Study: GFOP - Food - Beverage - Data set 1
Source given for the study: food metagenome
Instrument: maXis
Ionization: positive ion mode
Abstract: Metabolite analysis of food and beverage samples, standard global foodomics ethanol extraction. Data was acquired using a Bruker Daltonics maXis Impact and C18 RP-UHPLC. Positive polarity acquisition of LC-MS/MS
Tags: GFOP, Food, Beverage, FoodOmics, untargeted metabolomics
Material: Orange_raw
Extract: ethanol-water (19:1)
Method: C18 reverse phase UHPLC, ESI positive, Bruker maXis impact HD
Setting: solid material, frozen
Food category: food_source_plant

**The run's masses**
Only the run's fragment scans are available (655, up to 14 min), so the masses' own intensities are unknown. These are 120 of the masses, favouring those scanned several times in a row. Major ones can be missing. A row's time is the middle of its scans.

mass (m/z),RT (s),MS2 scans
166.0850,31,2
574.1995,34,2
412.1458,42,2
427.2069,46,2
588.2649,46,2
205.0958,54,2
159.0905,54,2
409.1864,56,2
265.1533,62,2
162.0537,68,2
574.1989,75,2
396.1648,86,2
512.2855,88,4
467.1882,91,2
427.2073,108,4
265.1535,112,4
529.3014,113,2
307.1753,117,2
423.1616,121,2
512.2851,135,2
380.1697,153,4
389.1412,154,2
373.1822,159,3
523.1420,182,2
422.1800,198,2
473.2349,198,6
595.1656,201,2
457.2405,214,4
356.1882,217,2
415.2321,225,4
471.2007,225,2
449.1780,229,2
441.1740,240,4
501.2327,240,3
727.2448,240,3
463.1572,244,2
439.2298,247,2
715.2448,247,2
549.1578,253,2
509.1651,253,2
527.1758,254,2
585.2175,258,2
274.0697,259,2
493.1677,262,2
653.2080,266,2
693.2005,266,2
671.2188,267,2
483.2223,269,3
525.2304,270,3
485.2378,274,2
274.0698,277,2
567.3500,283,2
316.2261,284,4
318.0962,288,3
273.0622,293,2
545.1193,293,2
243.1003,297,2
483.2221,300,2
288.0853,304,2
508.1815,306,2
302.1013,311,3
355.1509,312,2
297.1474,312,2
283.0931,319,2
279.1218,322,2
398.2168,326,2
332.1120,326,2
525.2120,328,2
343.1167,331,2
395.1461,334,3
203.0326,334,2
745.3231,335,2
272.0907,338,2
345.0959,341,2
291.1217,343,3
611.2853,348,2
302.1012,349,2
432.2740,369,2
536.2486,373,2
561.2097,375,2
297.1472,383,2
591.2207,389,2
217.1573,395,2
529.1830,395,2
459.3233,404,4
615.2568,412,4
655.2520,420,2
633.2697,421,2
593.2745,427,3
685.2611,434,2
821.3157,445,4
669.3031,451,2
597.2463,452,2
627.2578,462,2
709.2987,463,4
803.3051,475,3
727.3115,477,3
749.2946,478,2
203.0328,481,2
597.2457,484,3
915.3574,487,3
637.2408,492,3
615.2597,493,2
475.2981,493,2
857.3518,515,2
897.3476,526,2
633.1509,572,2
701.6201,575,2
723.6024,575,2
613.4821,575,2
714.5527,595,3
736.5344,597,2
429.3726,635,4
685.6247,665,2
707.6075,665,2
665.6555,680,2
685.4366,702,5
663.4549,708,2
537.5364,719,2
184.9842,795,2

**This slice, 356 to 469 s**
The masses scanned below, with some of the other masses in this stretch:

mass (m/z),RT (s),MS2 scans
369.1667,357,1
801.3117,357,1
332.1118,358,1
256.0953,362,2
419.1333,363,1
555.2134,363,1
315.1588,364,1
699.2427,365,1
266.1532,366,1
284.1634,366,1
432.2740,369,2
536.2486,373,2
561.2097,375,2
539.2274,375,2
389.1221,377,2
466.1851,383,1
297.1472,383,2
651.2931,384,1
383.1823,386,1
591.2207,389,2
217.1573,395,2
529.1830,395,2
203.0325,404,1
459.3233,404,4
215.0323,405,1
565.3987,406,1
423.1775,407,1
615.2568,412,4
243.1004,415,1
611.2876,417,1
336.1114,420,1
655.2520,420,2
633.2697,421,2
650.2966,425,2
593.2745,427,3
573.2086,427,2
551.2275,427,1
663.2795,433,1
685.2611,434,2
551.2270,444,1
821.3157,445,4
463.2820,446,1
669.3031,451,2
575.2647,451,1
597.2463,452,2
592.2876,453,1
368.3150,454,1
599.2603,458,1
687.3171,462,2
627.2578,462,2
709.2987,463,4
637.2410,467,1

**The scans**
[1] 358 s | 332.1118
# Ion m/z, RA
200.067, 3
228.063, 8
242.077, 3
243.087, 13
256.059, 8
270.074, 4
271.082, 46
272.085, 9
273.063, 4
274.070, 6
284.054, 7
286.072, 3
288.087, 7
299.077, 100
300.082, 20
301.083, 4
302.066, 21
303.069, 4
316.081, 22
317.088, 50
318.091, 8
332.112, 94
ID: C17H18NO6+; most likely C17H17NO6 as [M+H]+. No structure assigned. (p = 1.00).
Peak assignments: 332.112: precursor; 316.081: C16H14NO6+ (CH4 lost); 302.066: C15H12NO6+ (C2H6 lost); 288.087: C15H14NO5+ (C2H4O lost); 284.054: C15H10NO5+; 274.070: C14H12NO5+ (C3H6O lost); 270.074: C15H12NO4+ (C2H6O2 lost); 256.059: C14H10NO4+ (C3H8O2 lost); 228.063: C13H10NO3+ (C4H8O3 lost)

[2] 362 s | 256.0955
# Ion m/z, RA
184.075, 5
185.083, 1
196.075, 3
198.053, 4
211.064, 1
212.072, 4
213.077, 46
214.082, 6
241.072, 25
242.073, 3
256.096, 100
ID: C15H14NO3+; most likely C15H13NO3 as [M+H]+. No structure assigned. (p = 0.98).
Peak assignments: 256.096: precursor; 198.053: C12H8NO2+ (C3H6O lost); 196.075: C13H10NO+ (C2H4O2 lost); 184.075: C12H10NO+ (C3H4O2 lost)

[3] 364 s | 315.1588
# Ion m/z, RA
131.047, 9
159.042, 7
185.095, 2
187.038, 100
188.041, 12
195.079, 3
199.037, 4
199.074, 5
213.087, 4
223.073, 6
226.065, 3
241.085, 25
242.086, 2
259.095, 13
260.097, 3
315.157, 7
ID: 2-(2-hydroxypropan-2-yl)-9-(3-methylbut-2-enyl)-2,3-dihydrofuro[3,2-g]chromen-7-one, C19H22O4, [M+H]+, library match (level 2). SMILES CC(C)=CCc1c2c(cc3ccc(=O)oc13)CC(C(C)(C)O)O2 Regioisomers cannot be ruled out by MS2.
Peak assignments: 315.157: precursor; 259.095: C15H15O4+ from *Cc1c2c(cc3ccc(=O)oc13)CC(C(C)(C)O)O2; 241.085: C15H13O3+ (C4H10O lost); 199.074: C13H11O2+ (C6H12O2 lost); 199.037: C12H7O3+ (C7H16O lost); 195.079: C14H11O+ (C5H12O3 lost); 187.038: C11H7O3+ (C8H16O lost); 185.095: C13H13O+ (C6H10O3 lost); 159.042: C10H7O2+ (C9H16O2 lost)

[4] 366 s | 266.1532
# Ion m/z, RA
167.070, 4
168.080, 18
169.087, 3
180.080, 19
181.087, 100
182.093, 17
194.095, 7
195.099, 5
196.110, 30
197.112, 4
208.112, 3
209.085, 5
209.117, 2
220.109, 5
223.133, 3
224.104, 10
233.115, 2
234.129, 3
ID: Composition C18H20NO+; not identified further. (p = 1.00).
Peak assignments: 224.104: C15H14NO+ (C3H6 lost); 220.109: C16H14N+ (C2H6O lost); 196.110: C14H14N+ (C4H6O lost); 194.095: C14H12N+ (C4H8O lost); 180.080: C13H10N+ (C5H10O lost); 168.080: C12H10N+ (C6H10O lost)

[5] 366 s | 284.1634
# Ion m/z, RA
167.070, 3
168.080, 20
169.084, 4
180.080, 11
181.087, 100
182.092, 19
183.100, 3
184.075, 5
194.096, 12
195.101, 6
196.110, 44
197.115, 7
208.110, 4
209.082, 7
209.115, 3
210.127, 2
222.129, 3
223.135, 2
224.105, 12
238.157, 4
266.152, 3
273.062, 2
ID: C18H22NO2+; most likely C18H21NO2 as [M+H]+. No structure assigned. (p = 0.87).
Peak assignments: 238.157: C17H20N+ (CH2O2 lost); 224.105: C15H14NO+ (C3H8O lost); 196.110: C14H14N+ (C4H8O2 lost); 194.096: C14H12N+ (C4H10O2 lost); 184.075: C12H10NO+ (C6H12O lost); 180.080: C13H10N+ (C5H12O2 lost); 168.080: C12H10N+ (C6H12O2 lost)

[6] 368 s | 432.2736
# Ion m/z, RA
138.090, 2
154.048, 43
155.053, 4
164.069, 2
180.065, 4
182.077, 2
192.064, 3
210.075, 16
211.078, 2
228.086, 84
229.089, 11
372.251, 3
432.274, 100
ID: Tentative formulas, best first: C22H42NO5S+ 0.10. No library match.

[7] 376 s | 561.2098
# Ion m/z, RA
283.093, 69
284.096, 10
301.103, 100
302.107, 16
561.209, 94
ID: C30H34NaO9+; most likely C30H34O9 as [M+Na]+. No structure assigned. (p = 0.83).
Structure candidates for C30H34O9 [M+Na]+, most likely first: COc1ccc2c(c1CC(O)C(C)(C)O)OC1(C=C2)OC(Cc2c(OC)ccc3ccc(=O)oc23)C(C)(C)O1 22%; COc1ccc2ccc(=O)oc2c1CC(OC(Cc1c(OC)ccc2ccc(=O)oc12)C(C)(C)O)C(C)(C)O (in silico) 7%; C=C(C(=O)OC1CC(=O)C(C2OC(=O)C(=C)C2CCC(C)=O)=C1C)C(C=C1C(=O)C=CC1(C)O)CCC(C)=O 6%; none of these 65%

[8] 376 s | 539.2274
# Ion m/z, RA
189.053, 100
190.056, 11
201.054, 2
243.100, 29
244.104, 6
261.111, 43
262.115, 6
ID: Elutes with scan 7, and together they fit one molecule, C30H34O9, as [M+Na]+ there and [M+H]+ here. The ion is then C30H35O9+.
Peak assignments: 261.111: C15H17O4+; 243.100: C15H15O3+; 189.053: C11H9O3+
Structure candidates for C30H34O9 [M+H]+, most likely first: COc1ccc2ccc(=O)oc2c1CC(OC(Cc1c(OC)ccc2ccc(=O)oc12)C(C)(C)O)C(C)(C)O (in silico) 11%; COc1ccc2c(c1CC(O)C(C)(C)O)OC1(C=C2)OC(Cc2c(OC)ccc3ccc(=O)oc23)C(C)(C)O1 6%; none of these 83%

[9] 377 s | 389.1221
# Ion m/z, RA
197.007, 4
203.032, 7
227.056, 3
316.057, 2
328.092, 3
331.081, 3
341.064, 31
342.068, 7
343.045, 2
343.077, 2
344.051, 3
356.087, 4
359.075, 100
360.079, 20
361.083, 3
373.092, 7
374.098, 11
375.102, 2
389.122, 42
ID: Putatively 5-Demethylnobiletin (C20H20O8, [M+H]+): COc1ccc(-c2cc(=O)c3c(O)c(OC)c(OC)c(OC)c3o2)cc1OC Stereochemistry is not determined.
Peak assignments: 389.122: precursor; 373.092: C19H17O8+ (CH4 lost); 359.075: C18H15O8+ (C2H6 lost); 343.077: C18H15O7+ (C2H6O lost); 341.064: C18H13O7+; 331.081: C17H15O7+ (C3H6O lost); 197.007: C8H5O6+ (C12H16O2 lost)

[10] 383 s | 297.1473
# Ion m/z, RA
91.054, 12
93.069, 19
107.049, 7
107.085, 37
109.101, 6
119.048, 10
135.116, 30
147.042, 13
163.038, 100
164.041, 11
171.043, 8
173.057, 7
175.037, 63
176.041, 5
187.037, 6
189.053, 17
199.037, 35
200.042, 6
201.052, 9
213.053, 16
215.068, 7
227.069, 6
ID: Composition C19H21O3+; not identified further. (p = 1.00).
Peak assignments: 227.069: C14H11O3+ (C5H10 lost); 215.068: C13H11O3+ (C6H10 lost); 213.053: C13H9O3+ (C6H12 lost); 201.052: C12H9O3+ (C7H12 lost); 199.037: C12H7O3+ (C7H14 lost); 189.053: C11H9O3+ (C8H12 lost); 187.037: C11H7O3+ (C8H14 lost); 175.037: C10H7O3+ (C9H14 lost); 173.057: C11H9O2+ (C8H12O lost); 171.043: C11H7O2+ (C8H14O lost); 163.038: C9H7O3+ (C10H14 lost); 147.042: C9H7O2+ (C10H14O lost); 135.116: C10H15+ (C9H6O3 lost); 119.048: C8H7O+ (C11H14O2 lost); 109.101: C8H13+ (C11H8O3 lost); 107.085: C8H11+ (C11H10O3 lost); 107.049: C7H7O+ (C12H14O2 lost); 93.069: C7H9+; 91.054: C7H7+

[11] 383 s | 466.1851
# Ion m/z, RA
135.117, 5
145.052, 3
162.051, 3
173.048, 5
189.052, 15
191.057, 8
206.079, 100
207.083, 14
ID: Tentative formulas, best first: C23H32NO7S+ 0.10. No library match.

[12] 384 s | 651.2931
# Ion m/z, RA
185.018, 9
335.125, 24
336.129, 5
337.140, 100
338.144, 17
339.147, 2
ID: Composition C38H44NaO8+; not identified further. Another ion of the same compound would help confirm this. (p = 0.90).
Peak assignments: 185.018: C9H6NaO3+

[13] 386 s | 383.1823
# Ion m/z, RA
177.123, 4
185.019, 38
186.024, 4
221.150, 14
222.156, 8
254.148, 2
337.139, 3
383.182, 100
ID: C21H28NaO5+; most likely C21H28O5 as [M+Na]+. No structure assigned. (p = 0.99).
Peak assignments: 383.182: precursor; 337.139: C19H22NaO4+ (C2H6O lost); 221.150: C12H22NaO2+ (C9H6O3 lost); 185.019: C9H6NaO3+ (C12H22O2 lost); 177.123: C10H18NaO+
Structure candidates for C21H28O5 [M+Na]+, most likely first: 7'-O-Ethylmarmi, CCOC(C)(C)C(O)CCC(C)=CCOc1ccc2ccc(=O)oc2c1 45%; CCOC(CCC(C)=CCOc1ccc2ccc(=O)oc2c1)C(C)(C)O (in silico) 3%; none of these 52%

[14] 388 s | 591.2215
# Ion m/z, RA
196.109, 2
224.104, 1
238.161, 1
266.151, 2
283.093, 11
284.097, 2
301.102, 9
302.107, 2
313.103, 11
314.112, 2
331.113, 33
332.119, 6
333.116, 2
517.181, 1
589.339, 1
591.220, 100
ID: C31H36NaO10+; most likely C31H36O10 as [M+Na]+. No structure assigned. (p = 0.86)

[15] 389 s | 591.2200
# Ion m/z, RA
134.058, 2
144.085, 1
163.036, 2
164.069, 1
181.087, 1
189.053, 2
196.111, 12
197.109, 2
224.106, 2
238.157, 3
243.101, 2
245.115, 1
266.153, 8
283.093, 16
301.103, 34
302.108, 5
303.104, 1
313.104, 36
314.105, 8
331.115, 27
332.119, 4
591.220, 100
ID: C31H36NaO10+; most likely C31H36O10 as [M+Na]+. No structure assigned. (p = 0.85).
Peak assignments: 591.220: precursor; 243.101: C15H15O3+; 189.053: C11H9O3+; 163.036: C7H8NaO3+

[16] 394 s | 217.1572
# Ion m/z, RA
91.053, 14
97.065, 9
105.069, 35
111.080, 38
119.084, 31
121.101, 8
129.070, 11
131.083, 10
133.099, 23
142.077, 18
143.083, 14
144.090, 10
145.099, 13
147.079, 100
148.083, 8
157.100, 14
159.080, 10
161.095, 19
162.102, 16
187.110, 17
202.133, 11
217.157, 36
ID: Composition C15H21O+; not identified further. (p = 1.00).
Peak assignments: 217.157: precursor; 187.110: C13H15O+ (C2H6 lost); 161.095: C11H13O+ (C4H8 lost); 159.080: C11H11O+ (C4H10 lost); 157.100: C12H13+ (C3H8O lost); 147.079: C10H11O+ (C5H10 lost); 145.099: C11H13+ (C4H8O lost); 133.099: C10H13+ (C5H8O lost); 131.083: C10H11+ (C5H10O lost); 129.070: C10H9+ (C5H12O lost); 121.101: C9H13+ (C6H8O lost); 119.084: C9H11+ (C6H10O lost); 111.080: C7H11O+ (C8H10 lost); 105.069: C8H9+ (C7H12O lost); 97.065: C6H9O+ (C9H12 lost); 91.053: C7H7+ (C8H14O lost)

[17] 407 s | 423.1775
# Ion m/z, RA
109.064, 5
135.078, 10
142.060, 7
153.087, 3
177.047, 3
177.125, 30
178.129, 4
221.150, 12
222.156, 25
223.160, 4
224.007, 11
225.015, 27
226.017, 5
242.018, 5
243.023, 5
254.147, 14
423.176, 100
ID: C23H28NaO6+; most likely C23H28O6 as [M+Na]+. No structure assigned. (p = 1.00).
Peak assignments: 423.176: precursor; 243.023: C11H8NaO5+ (C12H20O lost); 153.087: C7H14NaO2+; 109.064: C7H9O+

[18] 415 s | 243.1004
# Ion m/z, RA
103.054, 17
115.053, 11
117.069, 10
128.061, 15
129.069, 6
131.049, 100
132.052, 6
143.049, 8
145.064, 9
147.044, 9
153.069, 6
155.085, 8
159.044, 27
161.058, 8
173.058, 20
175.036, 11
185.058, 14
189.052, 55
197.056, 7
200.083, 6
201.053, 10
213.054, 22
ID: Composition C15H15O3+; not identified further. (p = 1.00). Likely class: Coumarins and derivatives.
Peak assignments: 213.054: C13H9O3+ (C2H6 lost); 201.053: C12H9O3+ (C3H6 lost); 189.052: C11H9O3+ (C4H6 lost); 185.058: C12H9O2+ (C3H6O lost); 173.058: C11H9O2+ (C4H6O lost); 161.058: C10H9O2+ (C5H6O lost); 155.085: C12H11+ (C3H4O3 lost); 153.069: C12H9+ (C3H6O3 lost); 147.044: C9H7O2+ (C6H8O lost); 145.064: C10H9O+ (C5H6O2 lost); 143.049: C10H7O+ (C5H8O2 lost); 131.049: C9H7O+ (C6H8O2 lost); 129.069: C10H9+ (C5H6O3 lost); 117.069: C9H9+ (C6H6O3 lost); 115.053: C9H7+ (C6H8O3 lost); 103.054: C8H7+ (C7H8O3 lost)

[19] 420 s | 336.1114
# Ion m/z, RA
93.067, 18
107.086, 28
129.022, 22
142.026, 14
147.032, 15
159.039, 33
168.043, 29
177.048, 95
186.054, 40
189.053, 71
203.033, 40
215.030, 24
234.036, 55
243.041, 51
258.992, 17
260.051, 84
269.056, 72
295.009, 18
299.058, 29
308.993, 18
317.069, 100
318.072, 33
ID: Fragments with one fitting formula: 107.086 C8H11+. Formula: undetermined. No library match.

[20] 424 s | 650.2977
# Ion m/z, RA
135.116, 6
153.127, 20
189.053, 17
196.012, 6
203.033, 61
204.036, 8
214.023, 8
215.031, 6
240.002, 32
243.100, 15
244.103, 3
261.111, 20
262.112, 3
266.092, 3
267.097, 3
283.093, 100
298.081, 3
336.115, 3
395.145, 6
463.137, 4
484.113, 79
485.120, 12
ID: C36H44NO10+; most likely C36H40O10 as [M+NH4]+. No structure assigned. (p = 0.78).
Peak assignments: 395.145: C23H23O6+; 283.093: C17H15O4+; 261.111: C15H17O4+; 243.100: C15H15O3+; 215.031: C12H7O4+; 203.033: C11H7O4+; 189.053: C11H9O3+; 153.127: C10H17O+; 135.116: C10H15+

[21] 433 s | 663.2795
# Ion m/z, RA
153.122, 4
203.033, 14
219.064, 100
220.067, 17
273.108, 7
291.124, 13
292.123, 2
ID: Formula: undetermined. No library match.

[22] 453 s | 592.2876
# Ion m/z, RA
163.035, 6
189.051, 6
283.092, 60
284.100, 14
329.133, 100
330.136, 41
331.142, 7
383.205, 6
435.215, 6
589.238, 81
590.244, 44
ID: Composition C34H42NO8+; not identified further. Another ion of the same compound would help confirm this.

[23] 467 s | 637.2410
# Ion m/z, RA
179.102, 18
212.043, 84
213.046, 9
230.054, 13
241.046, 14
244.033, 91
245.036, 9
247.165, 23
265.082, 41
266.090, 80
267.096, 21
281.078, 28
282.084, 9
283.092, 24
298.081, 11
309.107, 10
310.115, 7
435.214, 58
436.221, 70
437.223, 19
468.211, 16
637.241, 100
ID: Tentative composition C36H38NaO9+. (p = 0.69).
Peak assignments: 637.241: precursor; 247.165: C14H24NaO2+; 241.046: C12H10NaO4+; 179.102: C9H16NaO2+

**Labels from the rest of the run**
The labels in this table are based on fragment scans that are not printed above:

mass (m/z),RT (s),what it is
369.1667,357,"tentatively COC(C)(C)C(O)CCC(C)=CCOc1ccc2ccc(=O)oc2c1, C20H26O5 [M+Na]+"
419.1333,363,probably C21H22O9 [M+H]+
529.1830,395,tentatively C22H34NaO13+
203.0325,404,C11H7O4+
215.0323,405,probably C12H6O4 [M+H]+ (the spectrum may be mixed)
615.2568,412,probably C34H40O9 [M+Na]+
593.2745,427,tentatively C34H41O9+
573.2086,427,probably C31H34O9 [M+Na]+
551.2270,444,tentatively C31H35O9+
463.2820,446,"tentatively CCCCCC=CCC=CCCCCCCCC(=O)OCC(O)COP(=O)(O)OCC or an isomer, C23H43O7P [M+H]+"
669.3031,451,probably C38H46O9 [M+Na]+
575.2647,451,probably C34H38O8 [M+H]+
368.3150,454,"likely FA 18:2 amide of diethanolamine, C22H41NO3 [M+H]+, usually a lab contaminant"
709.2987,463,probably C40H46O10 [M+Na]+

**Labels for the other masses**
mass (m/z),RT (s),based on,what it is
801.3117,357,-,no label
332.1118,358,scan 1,probably C17H17NO6 [M+H]+
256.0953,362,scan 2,probably C15H13NO3 [M+H]+
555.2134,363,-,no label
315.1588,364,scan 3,"putatively 2-(2-hydroxypropan-2-yl)-9-(3-methylbut-2-enyl)-2,3-dihydrofuro[3,2-g]chromen-7-one, C19H22O4 [M+H]+"
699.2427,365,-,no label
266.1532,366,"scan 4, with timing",probably [M+H-H2O]+ of the molecule that gives 284.1634 (C18H21NO2)
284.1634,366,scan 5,probably C18H21NO2 [M+H]+
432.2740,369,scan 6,no label
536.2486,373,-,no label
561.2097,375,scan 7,probably C30H34O9 [M+Na]+
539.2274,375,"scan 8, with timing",probably [M+H]+ of the molecule that gives 561.2097 (C30H34O9)
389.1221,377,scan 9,"putatively 5-Demethylnobiletin, C20H20O8 [M+H]+"
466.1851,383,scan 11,no label
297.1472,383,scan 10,C19H21O3+
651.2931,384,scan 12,probably C38H44NaO8+
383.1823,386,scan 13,probably C21H28O5 [M+Na]+
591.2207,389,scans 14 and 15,probably C31H36O10 [M+Na]+
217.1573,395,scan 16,C15H21O+
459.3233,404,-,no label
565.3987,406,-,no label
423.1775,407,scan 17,probably C23H28O6 [M+Na]+
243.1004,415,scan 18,C15H15O3+
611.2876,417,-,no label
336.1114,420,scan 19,no label
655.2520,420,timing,probably [M+Na]+ of the molecule that gives 650.2966 (C36H40O10)
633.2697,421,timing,probably [M+H]+ of the molecule that gives 650.2966 (C36H40O10)
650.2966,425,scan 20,probably C36H40O10 [M+NH4]+
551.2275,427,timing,probably [M+H]+ of the molecule that gives 573.2086 (C31H34O9)
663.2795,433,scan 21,no label
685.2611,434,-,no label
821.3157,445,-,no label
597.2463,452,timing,probably [M+Na]+ of the molecule that gives 575.2647 (C34H38O8)
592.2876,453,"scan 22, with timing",probably [M+NH4]+ of the molecule that gives 575.2647 (C34H38O8)
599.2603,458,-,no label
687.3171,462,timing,probably [M+H]+ of the molecule that gives 709.2987 (C40H46O10)
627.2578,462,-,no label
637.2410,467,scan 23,tentatively C36H38NaO9+

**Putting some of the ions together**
- At 366 s, 2 masses probably come from one molecule, C18H21NO2: 284.1634 [M+H]+ and 266.1532 [M+H-H2O]+.
- At 375 s, 2 masses probably come from one molecule, C30H34O9: 561.2097 [M+Na]+ and 539.2274 [M+H]+.
- At 425 s, 3 masses probably come from one molecule, C36H40O10: 650.2966 [M+NH4]+, 633.2697 [M+H]+ and 655.2520 [M+Na]+.
- At 427 s, 2 masses probably come from one molecule, C31H34O9: 573.2086 [M+Na]+ and 551.2275 [M+H]+.
- At 451 s, 3 masses probably come from one molecule, C34H38O8: 575.2647 [M+H]+, 597.2463 [M+Na]+ and 592.2876 [M+NH4]+.
- At 463 s, 2 masses probably come from one molecule, C40H46O10: 709.2987 [M+Na]+ and 687.3171 [M+H]+.